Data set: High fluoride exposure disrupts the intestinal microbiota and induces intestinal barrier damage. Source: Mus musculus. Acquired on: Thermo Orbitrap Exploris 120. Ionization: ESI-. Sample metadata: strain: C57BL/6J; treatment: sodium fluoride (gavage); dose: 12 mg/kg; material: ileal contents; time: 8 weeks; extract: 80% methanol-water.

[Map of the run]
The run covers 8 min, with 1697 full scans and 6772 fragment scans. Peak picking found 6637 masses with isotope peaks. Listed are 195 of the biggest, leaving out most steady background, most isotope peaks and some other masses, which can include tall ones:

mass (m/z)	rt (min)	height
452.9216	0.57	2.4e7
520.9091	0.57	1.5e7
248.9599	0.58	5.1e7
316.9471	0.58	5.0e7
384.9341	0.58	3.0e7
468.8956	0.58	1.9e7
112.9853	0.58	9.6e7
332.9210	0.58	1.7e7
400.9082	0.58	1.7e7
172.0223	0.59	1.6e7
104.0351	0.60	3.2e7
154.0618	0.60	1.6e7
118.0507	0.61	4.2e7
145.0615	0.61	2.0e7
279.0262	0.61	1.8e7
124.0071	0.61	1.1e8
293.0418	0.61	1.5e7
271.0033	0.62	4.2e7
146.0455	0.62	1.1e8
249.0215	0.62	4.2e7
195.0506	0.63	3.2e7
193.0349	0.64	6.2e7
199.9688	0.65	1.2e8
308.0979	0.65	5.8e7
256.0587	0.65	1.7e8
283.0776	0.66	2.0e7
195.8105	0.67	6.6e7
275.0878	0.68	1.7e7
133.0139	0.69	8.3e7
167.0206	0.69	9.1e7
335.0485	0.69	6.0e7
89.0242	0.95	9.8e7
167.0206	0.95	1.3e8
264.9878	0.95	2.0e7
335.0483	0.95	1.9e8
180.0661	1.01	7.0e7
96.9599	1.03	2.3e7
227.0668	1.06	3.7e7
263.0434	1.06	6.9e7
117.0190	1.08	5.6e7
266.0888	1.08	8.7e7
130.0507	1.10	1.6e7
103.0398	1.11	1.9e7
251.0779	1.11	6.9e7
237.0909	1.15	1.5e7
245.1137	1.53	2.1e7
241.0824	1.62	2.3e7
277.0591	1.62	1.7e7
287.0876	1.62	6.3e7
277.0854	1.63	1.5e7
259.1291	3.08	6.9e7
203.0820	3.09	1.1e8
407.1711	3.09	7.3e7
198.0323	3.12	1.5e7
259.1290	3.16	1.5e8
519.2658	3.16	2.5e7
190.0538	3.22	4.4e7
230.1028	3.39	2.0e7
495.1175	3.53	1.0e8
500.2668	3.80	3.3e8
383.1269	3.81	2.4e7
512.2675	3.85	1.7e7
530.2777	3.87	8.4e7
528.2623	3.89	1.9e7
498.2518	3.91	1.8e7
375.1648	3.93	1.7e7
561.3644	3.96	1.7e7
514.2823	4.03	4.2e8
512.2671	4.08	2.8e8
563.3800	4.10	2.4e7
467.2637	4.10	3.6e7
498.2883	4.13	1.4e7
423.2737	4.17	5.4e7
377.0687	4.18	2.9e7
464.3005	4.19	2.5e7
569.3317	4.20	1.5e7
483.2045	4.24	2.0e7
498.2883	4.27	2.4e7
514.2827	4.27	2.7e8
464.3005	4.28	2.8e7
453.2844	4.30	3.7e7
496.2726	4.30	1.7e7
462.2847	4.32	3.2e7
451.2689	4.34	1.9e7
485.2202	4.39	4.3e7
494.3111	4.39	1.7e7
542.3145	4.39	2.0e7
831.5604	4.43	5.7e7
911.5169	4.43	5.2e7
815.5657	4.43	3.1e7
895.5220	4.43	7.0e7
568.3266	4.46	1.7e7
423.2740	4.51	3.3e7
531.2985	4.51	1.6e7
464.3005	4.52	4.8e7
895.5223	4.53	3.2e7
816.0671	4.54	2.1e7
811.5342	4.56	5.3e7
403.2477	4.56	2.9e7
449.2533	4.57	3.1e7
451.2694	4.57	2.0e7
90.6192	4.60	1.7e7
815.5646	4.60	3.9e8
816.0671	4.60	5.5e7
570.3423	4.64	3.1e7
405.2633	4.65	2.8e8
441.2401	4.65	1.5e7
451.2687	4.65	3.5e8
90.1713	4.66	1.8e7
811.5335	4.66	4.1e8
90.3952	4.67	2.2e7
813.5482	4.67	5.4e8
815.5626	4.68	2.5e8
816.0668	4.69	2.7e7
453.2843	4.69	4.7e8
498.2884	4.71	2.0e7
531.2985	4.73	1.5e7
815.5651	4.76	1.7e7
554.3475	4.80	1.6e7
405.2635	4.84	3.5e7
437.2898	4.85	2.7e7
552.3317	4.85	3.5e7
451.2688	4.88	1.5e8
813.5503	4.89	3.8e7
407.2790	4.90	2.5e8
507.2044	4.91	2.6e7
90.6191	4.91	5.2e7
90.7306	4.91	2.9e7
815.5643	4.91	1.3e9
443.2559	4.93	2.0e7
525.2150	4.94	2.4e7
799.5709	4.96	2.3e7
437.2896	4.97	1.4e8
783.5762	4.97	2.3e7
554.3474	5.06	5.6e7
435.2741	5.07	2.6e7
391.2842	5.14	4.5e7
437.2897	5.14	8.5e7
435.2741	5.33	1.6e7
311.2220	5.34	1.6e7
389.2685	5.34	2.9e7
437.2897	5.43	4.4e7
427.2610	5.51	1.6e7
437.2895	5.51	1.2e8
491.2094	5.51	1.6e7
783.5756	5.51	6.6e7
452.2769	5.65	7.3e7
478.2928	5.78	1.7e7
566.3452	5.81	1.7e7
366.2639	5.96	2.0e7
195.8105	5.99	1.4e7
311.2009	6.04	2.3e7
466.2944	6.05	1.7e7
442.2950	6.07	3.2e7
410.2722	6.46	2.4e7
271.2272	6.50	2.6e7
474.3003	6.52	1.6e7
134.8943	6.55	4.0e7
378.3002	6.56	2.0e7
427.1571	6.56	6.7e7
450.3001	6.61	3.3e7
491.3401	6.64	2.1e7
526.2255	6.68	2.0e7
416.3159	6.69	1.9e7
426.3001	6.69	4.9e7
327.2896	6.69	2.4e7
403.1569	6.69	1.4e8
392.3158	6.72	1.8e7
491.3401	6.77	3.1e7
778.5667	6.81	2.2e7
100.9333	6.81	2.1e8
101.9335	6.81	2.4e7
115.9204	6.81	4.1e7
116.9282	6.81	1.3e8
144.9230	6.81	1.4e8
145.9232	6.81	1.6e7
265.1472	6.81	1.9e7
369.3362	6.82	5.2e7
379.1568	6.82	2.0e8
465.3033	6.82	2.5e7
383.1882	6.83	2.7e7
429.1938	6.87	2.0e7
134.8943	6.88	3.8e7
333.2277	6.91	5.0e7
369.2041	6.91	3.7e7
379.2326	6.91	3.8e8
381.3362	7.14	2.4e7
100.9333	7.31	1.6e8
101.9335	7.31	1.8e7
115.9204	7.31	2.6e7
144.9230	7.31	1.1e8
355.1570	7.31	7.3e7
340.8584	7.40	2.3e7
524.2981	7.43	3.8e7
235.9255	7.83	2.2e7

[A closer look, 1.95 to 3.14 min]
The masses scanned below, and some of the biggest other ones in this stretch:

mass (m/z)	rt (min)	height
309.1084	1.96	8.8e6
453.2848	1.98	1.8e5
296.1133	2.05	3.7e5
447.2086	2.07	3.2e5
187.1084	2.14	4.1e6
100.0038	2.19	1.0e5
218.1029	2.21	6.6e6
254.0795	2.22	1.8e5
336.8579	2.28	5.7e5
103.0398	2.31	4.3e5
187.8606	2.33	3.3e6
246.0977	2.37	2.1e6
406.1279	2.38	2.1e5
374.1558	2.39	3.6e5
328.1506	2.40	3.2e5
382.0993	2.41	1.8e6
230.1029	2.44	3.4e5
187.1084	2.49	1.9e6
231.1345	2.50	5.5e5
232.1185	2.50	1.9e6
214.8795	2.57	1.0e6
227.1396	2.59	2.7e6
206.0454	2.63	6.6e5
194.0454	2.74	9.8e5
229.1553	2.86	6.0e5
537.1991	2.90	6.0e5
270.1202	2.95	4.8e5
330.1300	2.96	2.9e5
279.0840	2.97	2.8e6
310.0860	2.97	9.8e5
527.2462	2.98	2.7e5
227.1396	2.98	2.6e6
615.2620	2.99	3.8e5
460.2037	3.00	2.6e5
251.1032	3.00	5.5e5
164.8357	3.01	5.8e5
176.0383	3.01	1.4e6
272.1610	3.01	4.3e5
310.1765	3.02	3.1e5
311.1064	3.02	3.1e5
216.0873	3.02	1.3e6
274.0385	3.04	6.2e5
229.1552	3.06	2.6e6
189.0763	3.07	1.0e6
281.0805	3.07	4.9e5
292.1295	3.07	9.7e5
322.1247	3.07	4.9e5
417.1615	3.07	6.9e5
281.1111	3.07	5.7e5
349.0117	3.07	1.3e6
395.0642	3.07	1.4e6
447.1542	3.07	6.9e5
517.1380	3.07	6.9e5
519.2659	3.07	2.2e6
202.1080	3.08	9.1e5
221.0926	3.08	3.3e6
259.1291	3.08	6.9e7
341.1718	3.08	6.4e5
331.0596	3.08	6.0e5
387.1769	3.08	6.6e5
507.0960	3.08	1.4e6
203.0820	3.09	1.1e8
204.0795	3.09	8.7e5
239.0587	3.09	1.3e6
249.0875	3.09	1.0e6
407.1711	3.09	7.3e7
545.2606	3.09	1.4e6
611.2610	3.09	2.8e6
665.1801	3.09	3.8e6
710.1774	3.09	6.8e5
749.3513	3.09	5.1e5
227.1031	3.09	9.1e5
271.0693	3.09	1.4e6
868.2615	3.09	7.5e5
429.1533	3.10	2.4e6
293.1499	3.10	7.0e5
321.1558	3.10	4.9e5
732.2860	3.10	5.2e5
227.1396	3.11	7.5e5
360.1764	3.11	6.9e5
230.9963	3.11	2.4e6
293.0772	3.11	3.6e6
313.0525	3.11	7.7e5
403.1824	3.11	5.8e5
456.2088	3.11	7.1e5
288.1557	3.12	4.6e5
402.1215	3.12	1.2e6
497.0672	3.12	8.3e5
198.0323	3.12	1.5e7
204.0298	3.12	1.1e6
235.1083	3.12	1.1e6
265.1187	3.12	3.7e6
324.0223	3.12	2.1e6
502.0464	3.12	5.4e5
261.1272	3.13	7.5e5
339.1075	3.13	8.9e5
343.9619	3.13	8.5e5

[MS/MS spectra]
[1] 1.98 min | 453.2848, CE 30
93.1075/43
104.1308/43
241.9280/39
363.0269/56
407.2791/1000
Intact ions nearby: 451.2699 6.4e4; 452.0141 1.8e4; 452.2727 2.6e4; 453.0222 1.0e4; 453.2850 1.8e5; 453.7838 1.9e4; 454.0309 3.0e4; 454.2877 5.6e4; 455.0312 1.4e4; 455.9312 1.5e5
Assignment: The ion is C25H41O7-. Likely class: Steroids and steroid derivatives.
Peak formulas, by exact mass: m/z 407.2791 C24H39O5- loss of CH2O2

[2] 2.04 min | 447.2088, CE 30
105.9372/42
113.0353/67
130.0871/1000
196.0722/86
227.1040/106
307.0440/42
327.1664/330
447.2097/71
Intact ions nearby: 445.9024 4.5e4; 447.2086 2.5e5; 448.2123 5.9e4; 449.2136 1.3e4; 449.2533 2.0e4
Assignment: Likely formula C18H32N4O9 ([M-H]-, ion C18H31N4O9-).
Candidates for C18H32N4O9 [M-H]-, with the chance of each: 0.09 CC(=O)NC1C(NC(=O)CC(N)C(=O)NC(CC(C)C)C(=O)O)OC(CO)C(O)C1O (in silico); 0.04 CCC(C)C(NC(=O)C(N)CC(=O)NC1OC(CO)C(O)C(O)C1NC(C)=O)C(=O)O (in silico); 0.87 not listed
Peak formulas, by exact mass: m/z 113.0353 C4H5N2O2-; m/z 130.0871 C6H12NO2-; m/z 196.0722 C8H10N3O3-; m/z 227.1040 C10H15N2O4-; m/z 327.1664 C14H23N4O5-; m/z 447.2097 C18H31N4O9- (precursor)

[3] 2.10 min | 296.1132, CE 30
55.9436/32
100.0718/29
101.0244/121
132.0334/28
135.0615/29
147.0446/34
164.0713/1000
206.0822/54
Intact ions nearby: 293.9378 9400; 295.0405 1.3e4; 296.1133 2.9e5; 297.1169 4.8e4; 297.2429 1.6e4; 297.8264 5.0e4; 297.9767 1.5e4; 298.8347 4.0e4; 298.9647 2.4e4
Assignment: Likely formula C14H19NO6 ([M-H]-, ion C14H18NO6-).
Candidates for C14H19NO6 [M-H]-, with the chance of each: 0.25 O=C(O)C(Cc1ccccc1)NC1OC(CO)C(O)C1O; 0.15 O=C(O)C(Cc1ccccc1)NCC(=O)C(O)C(O)CO; 0.09 O=C(O)C(Cc1ccccc1)NCC1(O)OCC(O)C1O; 0.04 O=C(O)C(Cc1ccccc1)NC1OCC(O)C(O)C1O (in silico); 0.47 not listed
Peak formulas, by exact mass: m/z 101.0244 C4H5O3-; m/z 164.0713 C9H10NO2-; m/z 206.0822 C11H12NO3- loss of C3H6O3

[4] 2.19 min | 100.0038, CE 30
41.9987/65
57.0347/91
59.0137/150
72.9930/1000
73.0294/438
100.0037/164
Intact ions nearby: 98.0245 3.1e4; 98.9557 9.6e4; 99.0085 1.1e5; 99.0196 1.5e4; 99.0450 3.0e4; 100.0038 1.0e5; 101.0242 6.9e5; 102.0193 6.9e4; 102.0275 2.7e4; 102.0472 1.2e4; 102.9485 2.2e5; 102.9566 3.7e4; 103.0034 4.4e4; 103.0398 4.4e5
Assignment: Likely formula C3H3NO3 ([M-H]-, ion C3H2NO3-).
Candidates for C3H3NO3 [M-H]-, with the chance of each: 0.15 2-cyano-2-hydroxyacetic acid, N#CC(O)C(=O)O (in silico); 0.05 [C-]#[N+]C(O)C(=O)O (in silico); 0.80 not listed
Peak formulas, by exact mass: m/z 41.9987 CNO- loss of C2H2O2; m/z 72.9930 C2HO3- loss of HCN; m/z 100.0037 C3H2NO3- (precursor)

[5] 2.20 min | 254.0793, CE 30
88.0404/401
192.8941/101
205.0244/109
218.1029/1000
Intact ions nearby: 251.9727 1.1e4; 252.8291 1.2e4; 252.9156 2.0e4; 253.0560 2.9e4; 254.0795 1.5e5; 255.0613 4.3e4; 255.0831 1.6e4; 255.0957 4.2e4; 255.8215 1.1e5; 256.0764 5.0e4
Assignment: Ion formula probably C9H17ClNO5-.
Peak formulas, by exact mass: m/z 88.0404 C3H6NO2-; m/z 218.1029 C9H16NO5- loss of HCl

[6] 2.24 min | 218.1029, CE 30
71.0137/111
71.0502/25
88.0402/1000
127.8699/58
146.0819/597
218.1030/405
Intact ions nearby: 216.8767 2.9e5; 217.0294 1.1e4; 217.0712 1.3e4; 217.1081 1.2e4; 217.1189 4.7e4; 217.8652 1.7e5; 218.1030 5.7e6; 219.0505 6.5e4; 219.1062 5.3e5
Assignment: The ion is C9H16NO5-.
Peak formulas, by exact mass: m/z 71.0137 C3H3O2-; m/z 88.0402 C3H6NO2-; m/z 146.0819 C6H12NO3- loss of C3H4O2; m/z 218.1030 C9H16NO5- (precursor)

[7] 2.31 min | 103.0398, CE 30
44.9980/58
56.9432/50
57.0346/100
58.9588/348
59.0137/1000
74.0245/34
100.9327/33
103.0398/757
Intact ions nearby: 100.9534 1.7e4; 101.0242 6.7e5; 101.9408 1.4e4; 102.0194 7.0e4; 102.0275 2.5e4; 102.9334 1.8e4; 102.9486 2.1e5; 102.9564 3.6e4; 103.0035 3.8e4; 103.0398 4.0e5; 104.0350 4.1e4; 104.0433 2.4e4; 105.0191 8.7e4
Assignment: The ion is C4H7O3-.
Peak formulas, by exact mass: m/z 44.9980 CHO2- loss of C3H6O; m/z 57.0346 C3H5O- loss of CH2O2; m/z 59.0137 C2H3O2- loss of C2H4O; m/z 103.0398 C4H7O3- (precursor)

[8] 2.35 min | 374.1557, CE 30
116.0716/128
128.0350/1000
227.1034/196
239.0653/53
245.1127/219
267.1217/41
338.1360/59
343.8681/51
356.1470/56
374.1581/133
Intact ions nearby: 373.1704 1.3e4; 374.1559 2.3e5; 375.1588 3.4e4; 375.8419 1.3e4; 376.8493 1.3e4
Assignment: The ion is C15H24N3O8-.
Peak formulas, by exact mass: m/z 116.0716 C5H10NO2-; m/z 128.0350 C5H6NO3-; m/z 227.1034 C10H15N2O4-; m/z 374.1581 C15H24N3O8- (precursor)

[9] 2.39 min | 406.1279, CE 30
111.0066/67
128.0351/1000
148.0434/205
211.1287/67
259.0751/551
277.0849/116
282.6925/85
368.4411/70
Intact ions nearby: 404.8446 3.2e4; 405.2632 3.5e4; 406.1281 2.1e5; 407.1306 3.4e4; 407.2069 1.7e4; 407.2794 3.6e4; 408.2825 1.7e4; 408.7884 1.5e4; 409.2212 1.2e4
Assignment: The ion is C15H24N3O8S-.
Peak formulas, by exact mass: m/z 128.0351 C5H6NO3-; m/z 148.0434 C5H10NO2S-; m/z 211.1287 C7H19N2O5-; m/z 259.0751 C10H15N2O4S-; m/z 277.0849 C10H17N2O5S-

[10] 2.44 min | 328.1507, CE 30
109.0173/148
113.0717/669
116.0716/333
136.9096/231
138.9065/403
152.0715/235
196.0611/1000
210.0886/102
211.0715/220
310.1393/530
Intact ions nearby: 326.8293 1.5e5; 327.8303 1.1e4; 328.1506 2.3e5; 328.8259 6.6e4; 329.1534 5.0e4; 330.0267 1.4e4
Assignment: [M-H]- of C14H23N3O6; probably Pro-Asp-Val, CC(C)C(NC(=O)C(CC(=O)O)NC(=O)C1CCCN1)C(=O)O or a near isomer.
Peak formulas, by exact mass: m/z 109.0173 C5H3NO2-•; m/z 113.0717 C5H9N2O-; m/z 116.0716 C5H10NO2-; m/z 152.0715 C8H10NO2-; m/z 196.0611 C9H10NO4-; m/z 210.0886 C9H12N3O3-; m/z 211.0715 C9H11N2O4-; m/z 310.1393 C14H20N3O5- loss of H2O

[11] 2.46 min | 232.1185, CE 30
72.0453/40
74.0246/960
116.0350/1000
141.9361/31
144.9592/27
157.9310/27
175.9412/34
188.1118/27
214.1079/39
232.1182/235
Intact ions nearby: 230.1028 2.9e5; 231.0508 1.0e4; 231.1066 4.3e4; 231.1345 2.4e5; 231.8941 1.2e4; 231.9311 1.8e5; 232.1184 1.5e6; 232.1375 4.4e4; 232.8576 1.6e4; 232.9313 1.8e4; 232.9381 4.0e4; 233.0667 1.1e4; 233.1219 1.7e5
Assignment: Likely formula C10H19NO5 ([M-H]-, ion C10H18NO5-).
Candidates for C10H19NO5 [M-H]-, with the chance of each: 0.05 O=C(O)CNC(=O)CC(O)CCCCCO (in silico); 0.04 CC(O)CCCC(O)CC(=O)NCC(=O)O (in silico); 0.03 CCCCC(O)C(O)CC(=O)NCC(=O)O (in silico); 0.88 not listed
Peak formulas, by exact mass: m/z 74.0246 C2H4NO2-; m/z 116.0350 C4H6NO3-; m/z 232.1182 C10H18NO5- (precursor)

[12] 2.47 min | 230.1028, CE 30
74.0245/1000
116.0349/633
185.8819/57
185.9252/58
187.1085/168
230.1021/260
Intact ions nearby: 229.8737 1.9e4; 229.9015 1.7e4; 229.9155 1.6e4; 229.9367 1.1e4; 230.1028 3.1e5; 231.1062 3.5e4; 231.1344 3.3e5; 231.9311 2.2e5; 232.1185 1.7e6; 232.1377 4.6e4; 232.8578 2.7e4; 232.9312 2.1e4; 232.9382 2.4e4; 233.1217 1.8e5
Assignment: Likely formula C10H17NO5 ([M-H]-, ion C10H16NO5-).
Peak formulas, by exact mass: m/z 74.0245 C2H4NO2-; m/z 116.0349 C4H6NO3-; m/z 230.1021 C10H16NO5- (precursor)

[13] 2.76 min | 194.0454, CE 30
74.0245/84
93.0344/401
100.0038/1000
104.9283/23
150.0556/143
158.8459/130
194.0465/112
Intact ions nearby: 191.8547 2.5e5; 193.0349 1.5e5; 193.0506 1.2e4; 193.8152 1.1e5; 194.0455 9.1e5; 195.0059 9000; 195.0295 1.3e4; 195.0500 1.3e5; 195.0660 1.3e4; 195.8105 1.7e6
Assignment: The ion is C9H8NO4-. Likely class: Carboxylic acids and derivatives.
Peak formulas, by exact mass: m/z 74.0245 C2H4NO2-; m/z 93.0344 C6H5O-; m/z 100.0038 C3H2NO3- loss of C6H6O; m/z 150.0556 C8H8NO2- loss of CO2; m/z 194.0465 C9H8NO4- (precursor)

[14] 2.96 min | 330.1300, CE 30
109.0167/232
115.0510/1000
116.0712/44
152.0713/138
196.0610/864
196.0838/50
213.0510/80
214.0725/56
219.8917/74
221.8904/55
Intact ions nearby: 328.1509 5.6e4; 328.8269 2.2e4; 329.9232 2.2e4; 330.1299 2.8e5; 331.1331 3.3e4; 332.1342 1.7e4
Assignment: Likely formula C13H21N3O7 ([M-H]-, ion C13H20N3O7-).
Candidates for C13H21N3O7 [M-H]-, with the chance of each: 0.09 CC(NC=O)C(=O)NC(CC(=O)O)C(=O)NC(C(=O)O)C(C)C (in silico); 0.03 CC(=O)NCC(=O)NC(CC(=O)O)C(=O)NC(C(=O)O)C(C)C (in silico); 0.88 not listed
Peak formulas, by exact mass: m/z 109.0167 C5H3NO2-•; m/z 115.0510 C4H7N2O2-; m/z 116.0712 C5H10NO2-; m/z 152.0713 C8H10NO2-; m/z 196.0610 C9H10NO4-; m/z 213.0510 C8H9N2O5-; m/z 214.0725 C9H12NO5-

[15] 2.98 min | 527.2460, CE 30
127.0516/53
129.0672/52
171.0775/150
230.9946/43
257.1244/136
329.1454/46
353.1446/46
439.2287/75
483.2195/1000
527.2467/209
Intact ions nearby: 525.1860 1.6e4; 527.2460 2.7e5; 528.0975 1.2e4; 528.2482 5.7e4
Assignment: Likely formula C22H36N6O9 ([M-H]-, ion C22H35N6O9-).
Peak formulas, by exact mass: m/z 127.0516 C5H7N2O2-; m/z 129.0672 C5H9N2O2-; m/z 171.0775 C7H11N2O3-; m/z 329.1454 C13H21N4O6-; m/z 483.2195 C20H31N6O8- loss of C2H4O; m/z 527.2467 C22H35N6O9- (precursor)

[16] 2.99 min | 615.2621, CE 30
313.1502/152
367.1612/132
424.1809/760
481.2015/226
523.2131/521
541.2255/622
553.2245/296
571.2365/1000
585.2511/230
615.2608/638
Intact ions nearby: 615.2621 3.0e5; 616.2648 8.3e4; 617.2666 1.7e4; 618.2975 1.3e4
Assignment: The ion is C25H39N6O12-.
Peak formulas, by exact mass: m/z 424.1809 C17H30NO11-; m/z 523.2131 C22H31N6O9- loss of C3H8O3; m/z 541.2255 C22H33N6O10- loss of C3H6O2; m/z 553.2245 C23H33N6O10- loss of C2H6O2; m/z 571.2365 C23H35N6O11- loss of C2H4O; m/z 585.2511 C24H37N6O11- loss of CH2O; m/z 615.2608 C25H39N6O12- (precursor)

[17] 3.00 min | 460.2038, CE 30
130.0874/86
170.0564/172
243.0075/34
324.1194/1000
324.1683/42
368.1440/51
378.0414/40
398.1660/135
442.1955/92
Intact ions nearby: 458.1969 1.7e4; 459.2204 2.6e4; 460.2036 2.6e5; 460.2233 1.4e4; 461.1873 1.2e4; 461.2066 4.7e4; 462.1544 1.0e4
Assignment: Likely formula C18H31N5O9 ([M-H]-, ion C18H30N5O9-).
Peak formulas, by exact mass: m/z 130.0874 C6H12NO2-; m/z 170.0564 C6H8N3O3-; m/z 324.1194 C14H18N3O6-; m/z 398.1660 C16H24N5O7- loss of C2H6O2

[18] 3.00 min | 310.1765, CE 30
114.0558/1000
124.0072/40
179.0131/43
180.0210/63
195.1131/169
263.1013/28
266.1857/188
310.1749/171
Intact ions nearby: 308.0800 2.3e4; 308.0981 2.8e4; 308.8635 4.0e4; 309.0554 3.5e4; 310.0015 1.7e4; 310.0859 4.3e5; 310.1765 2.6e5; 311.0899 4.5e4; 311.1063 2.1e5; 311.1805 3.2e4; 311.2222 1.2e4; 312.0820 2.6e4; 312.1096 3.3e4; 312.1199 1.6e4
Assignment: Likely formula C15H25N3O4 ([M-H]-, ion C15H24N3O4-).
Candidates for C15H25N3O4 [M-H]-, with the chance of each: 0.19 Val-pro-pro, CC(C)C(N)C(=O)N1CCCC1C(=O)N1CCCC1C(=O)O; 0.06 CC1NC(=O)NC1CCCCCC(=O)N1CCCC1C(=O)O (in silico); 0.05 Pro-Val-Pro, CC(C)C(NC(=O)C1CCCN1)C(=O)N1CCCC1C(=O)O; 0.70 not listed
Peak formulas, by exact mass: m/z 114.0558 C5H8NO2-; m/z 195.1131 C10H15N2O2-; m/z 310.1749 C15H24N3O4- (precursor)

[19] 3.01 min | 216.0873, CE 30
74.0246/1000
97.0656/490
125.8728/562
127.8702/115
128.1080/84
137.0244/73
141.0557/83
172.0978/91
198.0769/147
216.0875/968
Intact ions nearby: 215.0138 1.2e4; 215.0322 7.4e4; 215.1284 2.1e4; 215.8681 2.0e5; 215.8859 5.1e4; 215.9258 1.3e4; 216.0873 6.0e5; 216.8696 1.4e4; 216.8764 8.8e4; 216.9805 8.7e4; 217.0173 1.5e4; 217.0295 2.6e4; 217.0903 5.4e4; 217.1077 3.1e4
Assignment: Likely formula C9H15NO5 ([M-H]-, ion C9H14NO5-).
Candidates for C9H15NO5 [M-H]-, with the chance of each: 0.20 O=C(O)CCCCCC(=O)NCC(=O)O (in silico); 0.80 not listed
Peak formulas, by exact mass: m/z 74.0246 C2H4NO2-; m/z 97.0656 C6H9O-; m/z 128.1080 C7H14NO- loss of C2O4; m/z 137.0244 C7H5O3-; m/z 141.0557 C7H9O3- loss of C2H5NO2; m/z 172.0978 C8H14NO3- loss of CO2; m/z 198.0769 C9H12NO4- loss of H2O; m/z 216.0875 C9H14NO5- (precursor)

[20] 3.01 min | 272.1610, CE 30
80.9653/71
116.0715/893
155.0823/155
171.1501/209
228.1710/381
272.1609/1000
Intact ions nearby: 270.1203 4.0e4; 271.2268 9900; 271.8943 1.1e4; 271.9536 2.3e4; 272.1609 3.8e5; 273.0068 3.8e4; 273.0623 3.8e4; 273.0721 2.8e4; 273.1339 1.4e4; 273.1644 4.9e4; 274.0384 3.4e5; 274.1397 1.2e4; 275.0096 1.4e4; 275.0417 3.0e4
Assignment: The ion is C12H22N3O4-.
Peak formulas, by exact mass: m/z 116.0715 C5H10NO2-; m/z 155.0823 C7H11N2O2-; m/z 171.1501 C9H19N2O-; m/z 228.1710 C11H22N3O2- loss of CO2; m/z 272.1609 C12H22N3O4- (precursor)

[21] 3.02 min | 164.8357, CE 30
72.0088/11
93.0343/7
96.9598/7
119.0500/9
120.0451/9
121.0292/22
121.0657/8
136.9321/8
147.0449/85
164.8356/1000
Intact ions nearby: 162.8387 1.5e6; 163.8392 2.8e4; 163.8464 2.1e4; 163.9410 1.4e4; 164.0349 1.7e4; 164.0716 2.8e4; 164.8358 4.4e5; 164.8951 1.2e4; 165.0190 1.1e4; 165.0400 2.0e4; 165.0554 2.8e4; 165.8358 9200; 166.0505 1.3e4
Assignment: No confident match or formula.

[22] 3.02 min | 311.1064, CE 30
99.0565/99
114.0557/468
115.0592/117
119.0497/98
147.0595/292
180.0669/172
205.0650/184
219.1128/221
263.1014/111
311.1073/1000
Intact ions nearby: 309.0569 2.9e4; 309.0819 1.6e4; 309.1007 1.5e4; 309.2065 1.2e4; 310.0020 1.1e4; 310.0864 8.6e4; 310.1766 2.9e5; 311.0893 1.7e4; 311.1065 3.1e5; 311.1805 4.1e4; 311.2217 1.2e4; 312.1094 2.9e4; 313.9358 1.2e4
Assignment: Tentatively Methionyl-tyrosine, CSCCC(N)C(=O)NC(Cc1ccc(O)cc1)C(=O)O or a related isomer (C14H20N2O4S, [M-H]-). Likely class: Carboxylic acids and derivatives.
Peak formulas, by exact mass: m/z 99.0565 C4H7N2O-; m/z 114.0557 C5H8NO2-; m/z 119.0497 C8H7O-; m/z 147.0595 C5H11N2OS-; m/z 180.0669 C9H10NO3-; m/z 205.0650 C7H13N2O3S-; m/z 219.1128 C12H15N2O2- loss of C2H4O2S; m/z 311.1073 C14H19N2O4S- (precursor)

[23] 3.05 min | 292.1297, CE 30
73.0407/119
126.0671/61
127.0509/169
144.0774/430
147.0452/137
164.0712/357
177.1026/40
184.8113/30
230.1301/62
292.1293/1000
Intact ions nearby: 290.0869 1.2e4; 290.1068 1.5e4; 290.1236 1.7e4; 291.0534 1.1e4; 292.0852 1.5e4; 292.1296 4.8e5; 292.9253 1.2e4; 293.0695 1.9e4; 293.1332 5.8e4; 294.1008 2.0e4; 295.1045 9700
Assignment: The ion is C14H18N3O4-.
Peak formulas, by exact mass: m/z 73.0407 C2H5N2O-; m/z 126.0671 C5H8N3O-; m/z 127.0509 C5H7N2O2-; m/z 144.0774 C5H10N3O2-; m/z 147.0452 C9H7O2-; m/z 164.0712 C9H10NO2-; m/z 177.1026 C10H13N2O-; m/z 230.1301 C13H16N3O- loss of CH2O3; m/z 292.1293 C14H18N3O4- (precursor)

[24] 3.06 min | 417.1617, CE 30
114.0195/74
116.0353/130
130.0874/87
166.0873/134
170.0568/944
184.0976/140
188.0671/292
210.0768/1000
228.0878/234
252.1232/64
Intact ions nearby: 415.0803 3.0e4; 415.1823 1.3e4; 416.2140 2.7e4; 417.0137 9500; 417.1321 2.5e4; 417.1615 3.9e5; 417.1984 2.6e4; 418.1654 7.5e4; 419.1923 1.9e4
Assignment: The ion is C16H25N4O9-.
Peak formulas, by exact mass: m/z 114.0195 C4H4NO3-; m/z 116.0353 C4H6NO3-; m/z 130.0874 C6H12NO2-; m/z 166.0873 C9H12NO2-; m/z 170.0568 C6H8N3O3-; m/z 184.0976 C9H14NO3-; m/z 188.0671 C6H10N3O4-; m/z 210.0768 C10H12NO4-; m/z 228.0878 C10H14NO5-; m/z 252.1232 C13H18NO4-

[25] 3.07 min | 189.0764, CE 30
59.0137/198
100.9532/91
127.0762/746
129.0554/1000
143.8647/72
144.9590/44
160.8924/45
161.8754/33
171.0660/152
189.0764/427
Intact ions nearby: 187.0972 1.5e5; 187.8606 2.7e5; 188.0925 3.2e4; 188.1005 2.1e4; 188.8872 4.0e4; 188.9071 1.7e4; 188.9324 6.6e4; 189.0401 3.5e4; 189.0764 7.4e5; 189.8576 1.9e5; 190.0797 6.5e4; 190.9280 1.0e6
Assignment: The ion is C8H13O5-.
Peak formulas, by exact mass: m/z 59.0137 C2H3O2-; m/z 127.0762 C7H11O2- loss of CH2O3; m/z 129.0554 C6H9O3- loss of C2H4O2; m/z 171.0660 C8H11O4- loss of H2O; m/z 189.0764 C8H13O5- (precursor)

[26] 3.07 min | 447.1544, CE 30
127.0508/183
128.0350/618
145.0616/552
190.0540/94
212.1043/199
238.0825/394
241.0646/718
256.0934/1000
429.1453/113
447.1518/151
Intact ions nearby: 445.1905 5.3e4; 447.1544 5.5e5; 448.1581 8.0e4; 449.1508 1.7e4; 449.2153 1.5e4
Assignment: Unassigned.

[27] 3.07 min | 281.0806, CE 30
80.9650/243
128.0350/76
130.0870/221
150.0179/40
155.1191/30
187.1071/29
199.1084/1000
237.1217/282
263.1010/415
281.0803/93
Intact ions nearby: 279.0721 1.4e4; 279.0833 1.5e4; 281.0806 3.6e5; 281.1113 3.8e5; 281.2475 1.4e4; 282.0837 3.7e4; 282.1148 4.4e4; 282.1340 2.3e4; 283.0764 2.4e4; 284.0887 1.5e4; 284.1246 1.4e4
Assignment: Ion formula probably C10H11N6O4-. The selected precursor is its M+2 isotope peak. The spectrum may be mixed.

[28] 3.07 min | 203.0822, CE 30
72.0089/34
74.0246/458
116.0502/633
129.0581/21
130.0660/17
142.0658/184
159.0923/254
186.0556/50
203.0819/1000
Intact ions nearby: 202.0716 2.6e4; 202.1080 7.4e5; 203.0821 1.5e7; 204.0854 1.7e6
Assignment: [M-H]- of Tryptophan (C11H12N2O2); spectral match. NC(Cc1c[nH]c2ccccc12)C(=O)O.
Peak formulas, by exact mass: m/z 72.0089 C2H2NO2-; m/z 74.0246 C2H4NO2- glycinate; m/z 116.0502 C8H6N- (piece *c1c[nH]c2ccccc12); m/z 142.0658 C10H8N- loss of CH3NO2; m/z 159.0923 C10H11N2- loss of CO2; m/z 186.0556 C11H8NO2- loss of NH3; m/z 203.0819 C11H11N2O2- (precursor)

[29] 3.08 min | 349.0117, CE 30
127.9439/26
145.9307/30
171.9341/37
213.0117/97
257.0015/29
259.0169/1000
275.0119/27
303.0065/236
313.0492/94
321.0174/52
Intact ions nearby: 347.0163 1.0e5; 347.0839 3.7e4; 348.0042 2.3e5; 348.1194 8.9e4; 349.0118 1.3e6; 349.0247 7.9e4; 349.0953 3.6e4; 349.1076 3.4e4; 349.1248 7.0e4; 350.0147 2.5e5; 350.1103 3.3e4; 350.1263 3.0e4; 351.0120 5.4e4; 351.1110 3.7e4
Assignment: Probably not a sample metabolite as such: iron adduct ion, FeC13H13N2O6-.

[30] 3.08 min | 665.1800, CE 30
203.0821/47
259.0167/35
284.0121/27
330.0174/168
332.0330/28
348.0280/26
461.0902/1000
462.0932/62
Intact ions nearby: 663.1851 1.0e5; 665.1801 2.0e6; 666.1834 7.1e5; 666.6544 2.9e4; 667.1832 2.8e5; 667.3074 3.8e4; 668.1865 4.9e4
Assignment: Candidate ion formulas, none certain: C22H38N2O19P- 0.12.

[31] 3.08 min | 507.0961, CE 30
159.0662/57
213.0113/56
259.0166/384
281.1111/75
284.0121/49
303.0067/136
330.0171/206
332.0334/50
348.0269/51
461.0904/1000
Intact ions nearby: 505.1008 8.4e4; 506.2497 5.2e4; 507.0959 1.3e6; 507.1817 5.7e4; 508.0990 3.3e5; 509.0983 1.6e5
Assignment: Neutral losses: CH2O2 to 461.0904.

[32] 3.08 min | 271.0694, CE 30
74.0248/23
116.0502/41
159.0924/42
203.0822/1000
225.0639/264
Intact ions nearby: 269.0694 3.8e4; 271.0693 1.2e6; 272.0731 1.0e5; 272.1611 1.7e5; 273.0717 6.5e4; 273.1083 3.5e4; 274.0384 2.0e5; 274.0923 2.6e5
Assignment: Appears at about the same time as scan 28, and the two masses fit one molecule, C11H12N2O2, as [M-H]- there and [M-H+HCOONa]- here. So this ion is probably C12H12N2NaO4-.
Peak formulas, by exact mass: m/z 116.0502 C8H6N-; m/z 159.0924 C10H11N2-; m/z 203.0822 C11H11N2O2- loss of CHNaO2; m/z 225.0639 C11H10N2NaO2- loss of CH2O2

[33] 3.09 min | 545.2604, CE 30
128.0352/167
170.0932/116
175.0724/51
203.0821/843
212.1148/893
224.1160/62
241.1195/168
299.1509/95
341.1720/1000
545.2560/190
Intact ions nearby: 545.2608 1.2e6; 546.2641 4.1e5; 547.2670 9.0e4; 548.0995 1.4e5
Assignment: No confident match or formula.

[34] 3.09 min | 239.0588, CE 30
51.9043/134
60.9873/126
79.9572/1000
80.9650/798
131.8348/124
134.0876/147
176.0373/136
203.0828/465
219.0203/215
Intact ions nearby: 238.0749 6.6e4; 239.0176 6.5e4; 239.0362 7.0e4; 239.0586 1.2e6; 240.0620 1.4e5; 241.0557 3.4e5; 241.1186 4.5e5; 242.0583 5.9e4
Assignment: Comes out with scan 28, and the two masses fit one molecule, C11H12N2O2, as [M-H]- there and [M+Cl]- here. So this ion is probably C11H12ClN2O2-.

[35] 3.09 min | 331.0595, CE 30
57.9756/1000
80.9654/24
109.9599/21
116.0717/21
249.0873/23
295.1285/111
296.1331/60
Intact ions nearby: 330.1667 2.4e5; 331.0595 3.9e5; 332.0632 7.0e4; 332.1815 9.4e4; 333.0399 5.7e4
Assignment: Tentatively COC(=O)Cc1cn(C2OC(CO)C(O)C2O)c(=S)[nH]c1=O (C12H16N2O7S, [M-H]-).
Candidates for C12H16N2O7S [M-H]-, with the chance of each: 0.65 COC(=O)Cc1cn(C2OC(CO)C(O)C2O)c(=S)[nH]c1=O; 0.35 not listed
Peak formulas, by exact mass: m/z 57.9756 CNS-

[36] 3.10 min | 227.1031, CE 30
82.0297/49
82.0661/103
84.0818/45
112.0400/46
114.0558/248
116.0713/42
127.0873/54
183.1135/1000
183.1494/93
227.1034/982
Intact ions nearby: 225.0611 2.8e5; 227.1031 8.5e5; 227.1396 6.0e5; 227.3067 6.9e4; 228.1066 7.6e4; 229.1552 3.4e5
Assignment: The ion is C10H15N2O4-. May be an in-source fragment.
Peak formulas, by exact mass: m/z 82.0297 C4H4NO-; m/z 82.0661 C5H8N-; m/z 84.0818 C5H10N-; m/z 112.0400 C5H6NO2-; m/z 114.0558 C5H8NO2-; m/z 116.0713 C5H10NO2-; m/z 127.0873 C6H11N2O-; m/z 183.1135 C9H15N2O2- loss of CO2; m/z 227.1034 C10H15N2O4- (precursor)

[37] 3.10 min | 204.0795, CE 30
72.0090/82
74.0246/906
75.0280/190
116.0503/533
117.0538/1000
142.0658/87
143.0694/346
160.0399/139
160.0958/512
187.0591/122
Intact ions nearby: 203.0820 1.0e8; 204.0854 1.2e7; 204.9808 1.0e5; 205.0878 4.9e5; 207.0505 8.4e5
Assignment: Unassigned. The spectrum may be mixed.

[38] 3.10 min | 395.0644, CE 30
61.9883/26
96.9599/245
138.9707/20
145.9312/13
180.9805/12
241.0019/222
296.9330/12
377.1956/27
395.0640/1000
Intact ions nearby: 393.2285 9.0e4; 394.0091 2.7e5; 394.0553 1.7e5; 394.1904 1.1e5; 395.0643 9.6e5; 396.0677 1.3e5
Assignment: Ion formula probably C14H19O11S-.
Peak formulas, by exact mass: m/z 96.9599 HO4S-; m/z 138.9707 C2H3O5S-; m/z 180.9805 C4H5O6S-; m/z 241.0019 C6H9O8S-; m/z 395.0640 C14H19O11S- (precursor)

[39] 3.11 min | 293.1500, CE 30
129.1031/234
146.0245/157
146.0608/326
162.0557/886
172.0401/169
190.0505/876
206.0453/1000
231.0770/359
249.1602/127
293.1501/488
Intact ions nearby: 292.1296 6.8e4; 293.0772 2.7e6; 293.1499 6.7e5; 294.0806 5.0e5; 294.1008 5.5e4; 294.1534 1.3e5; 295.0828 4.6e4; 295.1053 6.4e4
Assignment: Likely formula C15H22N2O4 ([M-H]-, ion C15H21N2O4-).
Candidates for C15H22N2O4 [M-H]-, with the chance of each: 0.07 2-(6-aminohexanoylamino)-3-(4-hydroxyphenyl)propanoic acid, NCCCCCC(=O)NC(Cc1ccc(O)cc1)C(=O)O; 0.06 H-Leu-Tyr-OH, CC(C)CC(N)C(=O)NC(Cc1ccc(O)cc1)C(=O)O; 0.87 not listed
Peak formulas, by exact mass: m/z 129.1031 C6H13N2O-; m/z 146.0608 C9H8NO-; m/z 162.0557 C9H8NO2-; m/z 190.0505 C10H8NO3-; m/z 206.0453 C10H8NO4- loss of C5H13N; m/z 231.0770 C12H11N2O3-; m/z 249.1602 C14H21N2O2- loss of CO2; m/z 293.1501 C15H21N2O4- (precursor)

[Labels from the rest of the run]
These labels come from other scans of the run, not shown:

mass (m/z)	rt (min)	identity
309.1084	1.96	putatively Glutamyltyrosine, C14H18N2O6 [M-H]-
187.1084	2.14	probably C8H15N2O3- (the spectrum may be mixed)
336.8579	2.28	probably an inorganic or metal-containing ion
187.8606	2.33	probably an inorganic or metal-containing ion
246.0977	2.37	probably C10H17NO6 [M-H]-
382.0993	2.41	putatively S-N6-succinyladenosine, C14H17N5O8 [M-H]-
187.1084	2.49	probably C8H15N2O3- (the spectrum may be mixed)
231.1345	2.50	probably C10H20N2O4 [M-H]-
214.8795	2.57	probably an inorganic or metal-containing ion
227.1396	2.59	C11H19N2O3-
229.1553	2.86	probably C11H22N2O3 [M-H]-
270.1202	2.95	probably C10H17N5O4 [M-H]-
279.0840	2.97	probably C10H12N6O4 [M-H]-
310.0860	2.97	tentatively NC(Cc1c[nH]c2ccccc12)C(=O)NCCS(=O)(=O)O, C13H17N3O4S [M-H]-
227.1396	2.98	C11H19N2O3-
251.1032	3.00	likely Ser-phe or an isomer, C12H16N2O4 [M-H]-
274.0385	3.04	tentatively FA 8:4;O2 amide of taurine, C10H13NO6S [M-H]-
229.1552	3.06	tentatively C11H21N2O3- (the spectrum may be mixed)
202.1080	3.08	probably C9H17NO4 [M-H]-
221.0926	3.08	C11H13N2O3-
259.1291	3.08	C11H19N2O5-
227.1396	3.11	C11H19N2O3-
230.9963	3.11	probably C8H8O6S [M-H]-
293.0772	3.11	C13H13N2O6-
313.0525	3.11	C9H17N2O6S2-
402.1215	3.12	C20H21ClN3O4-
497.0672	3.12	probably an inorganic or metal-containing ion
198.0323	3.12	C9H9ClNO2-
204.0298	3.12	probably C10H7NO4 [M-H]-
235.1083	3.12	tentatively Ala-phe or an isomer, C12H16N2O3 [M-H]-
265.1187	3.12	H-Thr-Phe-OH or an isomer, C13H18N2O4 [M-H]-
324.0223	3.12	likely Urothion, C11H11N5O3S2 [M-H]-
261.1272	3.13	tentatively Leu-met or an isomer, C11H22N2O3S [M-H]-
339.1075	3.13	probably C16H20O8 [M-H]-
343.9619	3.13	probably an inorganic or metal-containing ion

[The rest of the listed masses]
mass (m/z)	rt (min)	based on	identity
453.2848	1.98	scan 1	C25H41O7-
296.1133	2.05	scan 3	probably C14H19NO6 [M-H]-
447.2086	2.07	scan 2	probably C18H32N4O9 [M-H]-
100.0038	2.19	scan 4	probably C3H3NO3 [M-H]-
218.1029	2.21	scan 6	C9H16NO5-
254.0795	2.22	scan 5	tentatively C9H17ClNO5-
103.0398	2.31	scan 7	C4H7O3-
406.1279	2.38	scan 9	C15H24N3O8S-
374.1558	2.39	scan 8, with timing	probably [M+HCOO]- of the molecule that gives 328.1506 (likely Pro-Asp-Val or an isomer)
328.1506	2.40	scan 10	likely Pro-Asp-Val or an isomer, C14H23N3O6 [M-H]-
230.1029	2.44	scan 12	probably C10H17NO5 [M-H]-
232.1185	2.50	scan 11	probably C10H19NO5 [M-H]-
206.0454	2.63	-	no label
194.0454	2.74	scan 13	C9H8NO4-
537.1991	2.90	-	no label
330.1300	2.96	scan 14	probably C13H21N3O7 [M-H]-
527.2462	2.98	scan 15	probably C22H36N6O9 [M-H]-
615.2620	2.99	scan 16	C25H39N6O12-
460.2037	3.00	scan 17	probably C18H31N5O9 [M-H]-
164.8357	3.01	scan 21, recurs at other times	no label (perhaps background, or a peak's tail)
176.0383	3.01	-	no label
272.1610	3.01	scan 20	C12H22N3O4-
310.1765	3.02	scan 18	probably C15H25N3O4 [M-H]-
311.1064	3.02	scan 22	tentatively Methionyl-tyrosine or an isomer, C14H20N2O4S [M-H]-
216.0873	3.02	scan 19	probably C9H15NO5 [M-H]-
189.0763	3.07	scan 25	C8H13O5-
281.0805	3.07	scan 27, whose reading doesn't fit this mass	no label
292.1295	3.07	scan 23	C14H18N3O4-
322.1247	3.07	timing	probably [M+NO3]- of the molecule that gives 259.1291 (C11H20N2O5)
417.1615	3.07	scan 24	C16H25N4O9-
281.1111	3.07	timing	probably [M+Na-2H]- of the molecule that gives 259.1291 (C11H20N2O5)
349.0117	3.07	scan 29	probably an iron adduct ion
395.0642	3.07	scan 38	tentatively C14H19O11S-
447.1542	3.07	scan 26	no label
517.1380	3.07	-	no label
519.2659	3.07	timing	probably [2M-H]- of the molecule that gives 259.1291 (C11H20N2O5)
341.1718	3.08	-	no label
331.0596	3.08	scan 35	tentatively COC(=O)Cc1cn(C2OC(CO)C(O)C2O)c(=S)[nH]c1=O, C12H16N2O7S [M-H]-
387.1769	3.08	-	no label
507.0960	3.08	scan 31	no label
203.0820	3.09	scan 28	putatively Tryptophan, C11H12N2O2 [M-H]-
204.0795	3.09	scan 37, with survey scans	probably an isotope peak of 203.0820
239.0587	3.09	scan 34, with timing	probably [M+Cl]- of the molecule that gives 203.0820 (putatively Tryptophan)
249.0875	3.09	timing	probably [M+HCOO]- of the molecule that gives 203.0820 (putatively Tryptophan)
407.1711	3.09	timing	probably [2M-H]- of the molecule that gives 203.0820 (putatively Tryptophan)
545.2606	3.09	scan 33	no label
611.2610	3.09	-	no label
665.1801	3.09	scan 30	no label
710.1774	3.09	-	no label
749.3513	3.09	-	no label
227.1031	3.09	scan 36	C10H15N2O4-
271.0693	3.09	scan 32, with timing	probably [M-H+HCOONa]- of the molecule that gives 203.0820 (putatively Tryptophan)
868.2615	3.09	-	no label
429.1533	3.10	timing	probably [2M+Na-2H]- of the molecule that gives 203.0820 (putatively Tryptophan)
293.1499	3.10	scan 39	probably C15H22N2O4 [M-H]-
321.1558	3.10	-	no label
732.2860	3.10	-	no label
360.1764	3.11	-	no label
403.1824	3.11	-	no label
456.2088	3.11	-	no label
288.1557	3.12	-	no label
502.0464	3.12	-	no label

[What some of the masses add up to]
- At 2.40 min, 2 masses probably come from one molecule, likely Pro-Asp-Val or an isomer (C14H23N3O6): 328.1506 [M-H]- and 374.1558 [M+HCOO]-.
- At 3.08 min, 4 masses probably come from one molecule, C11H20N2O5: 259.1291 [M-H]-, 322.1247 [M+NO3]-, 281.1111 [M+Na-2H]- and 519.2659 [2M-H]-.
- At 3.09 min, 6 masses probably come from one molecule, putatively Tryptophan (C11H12N2O2): 203.0820 [M-H]-, 249.0875 [M+HCOO]-, 239.0587 [M+Cl]-, 271.0693 [M-H+HCOONa]-, 407.1711 [2M-H]- and 429.1533 [2M+Na-2H]-.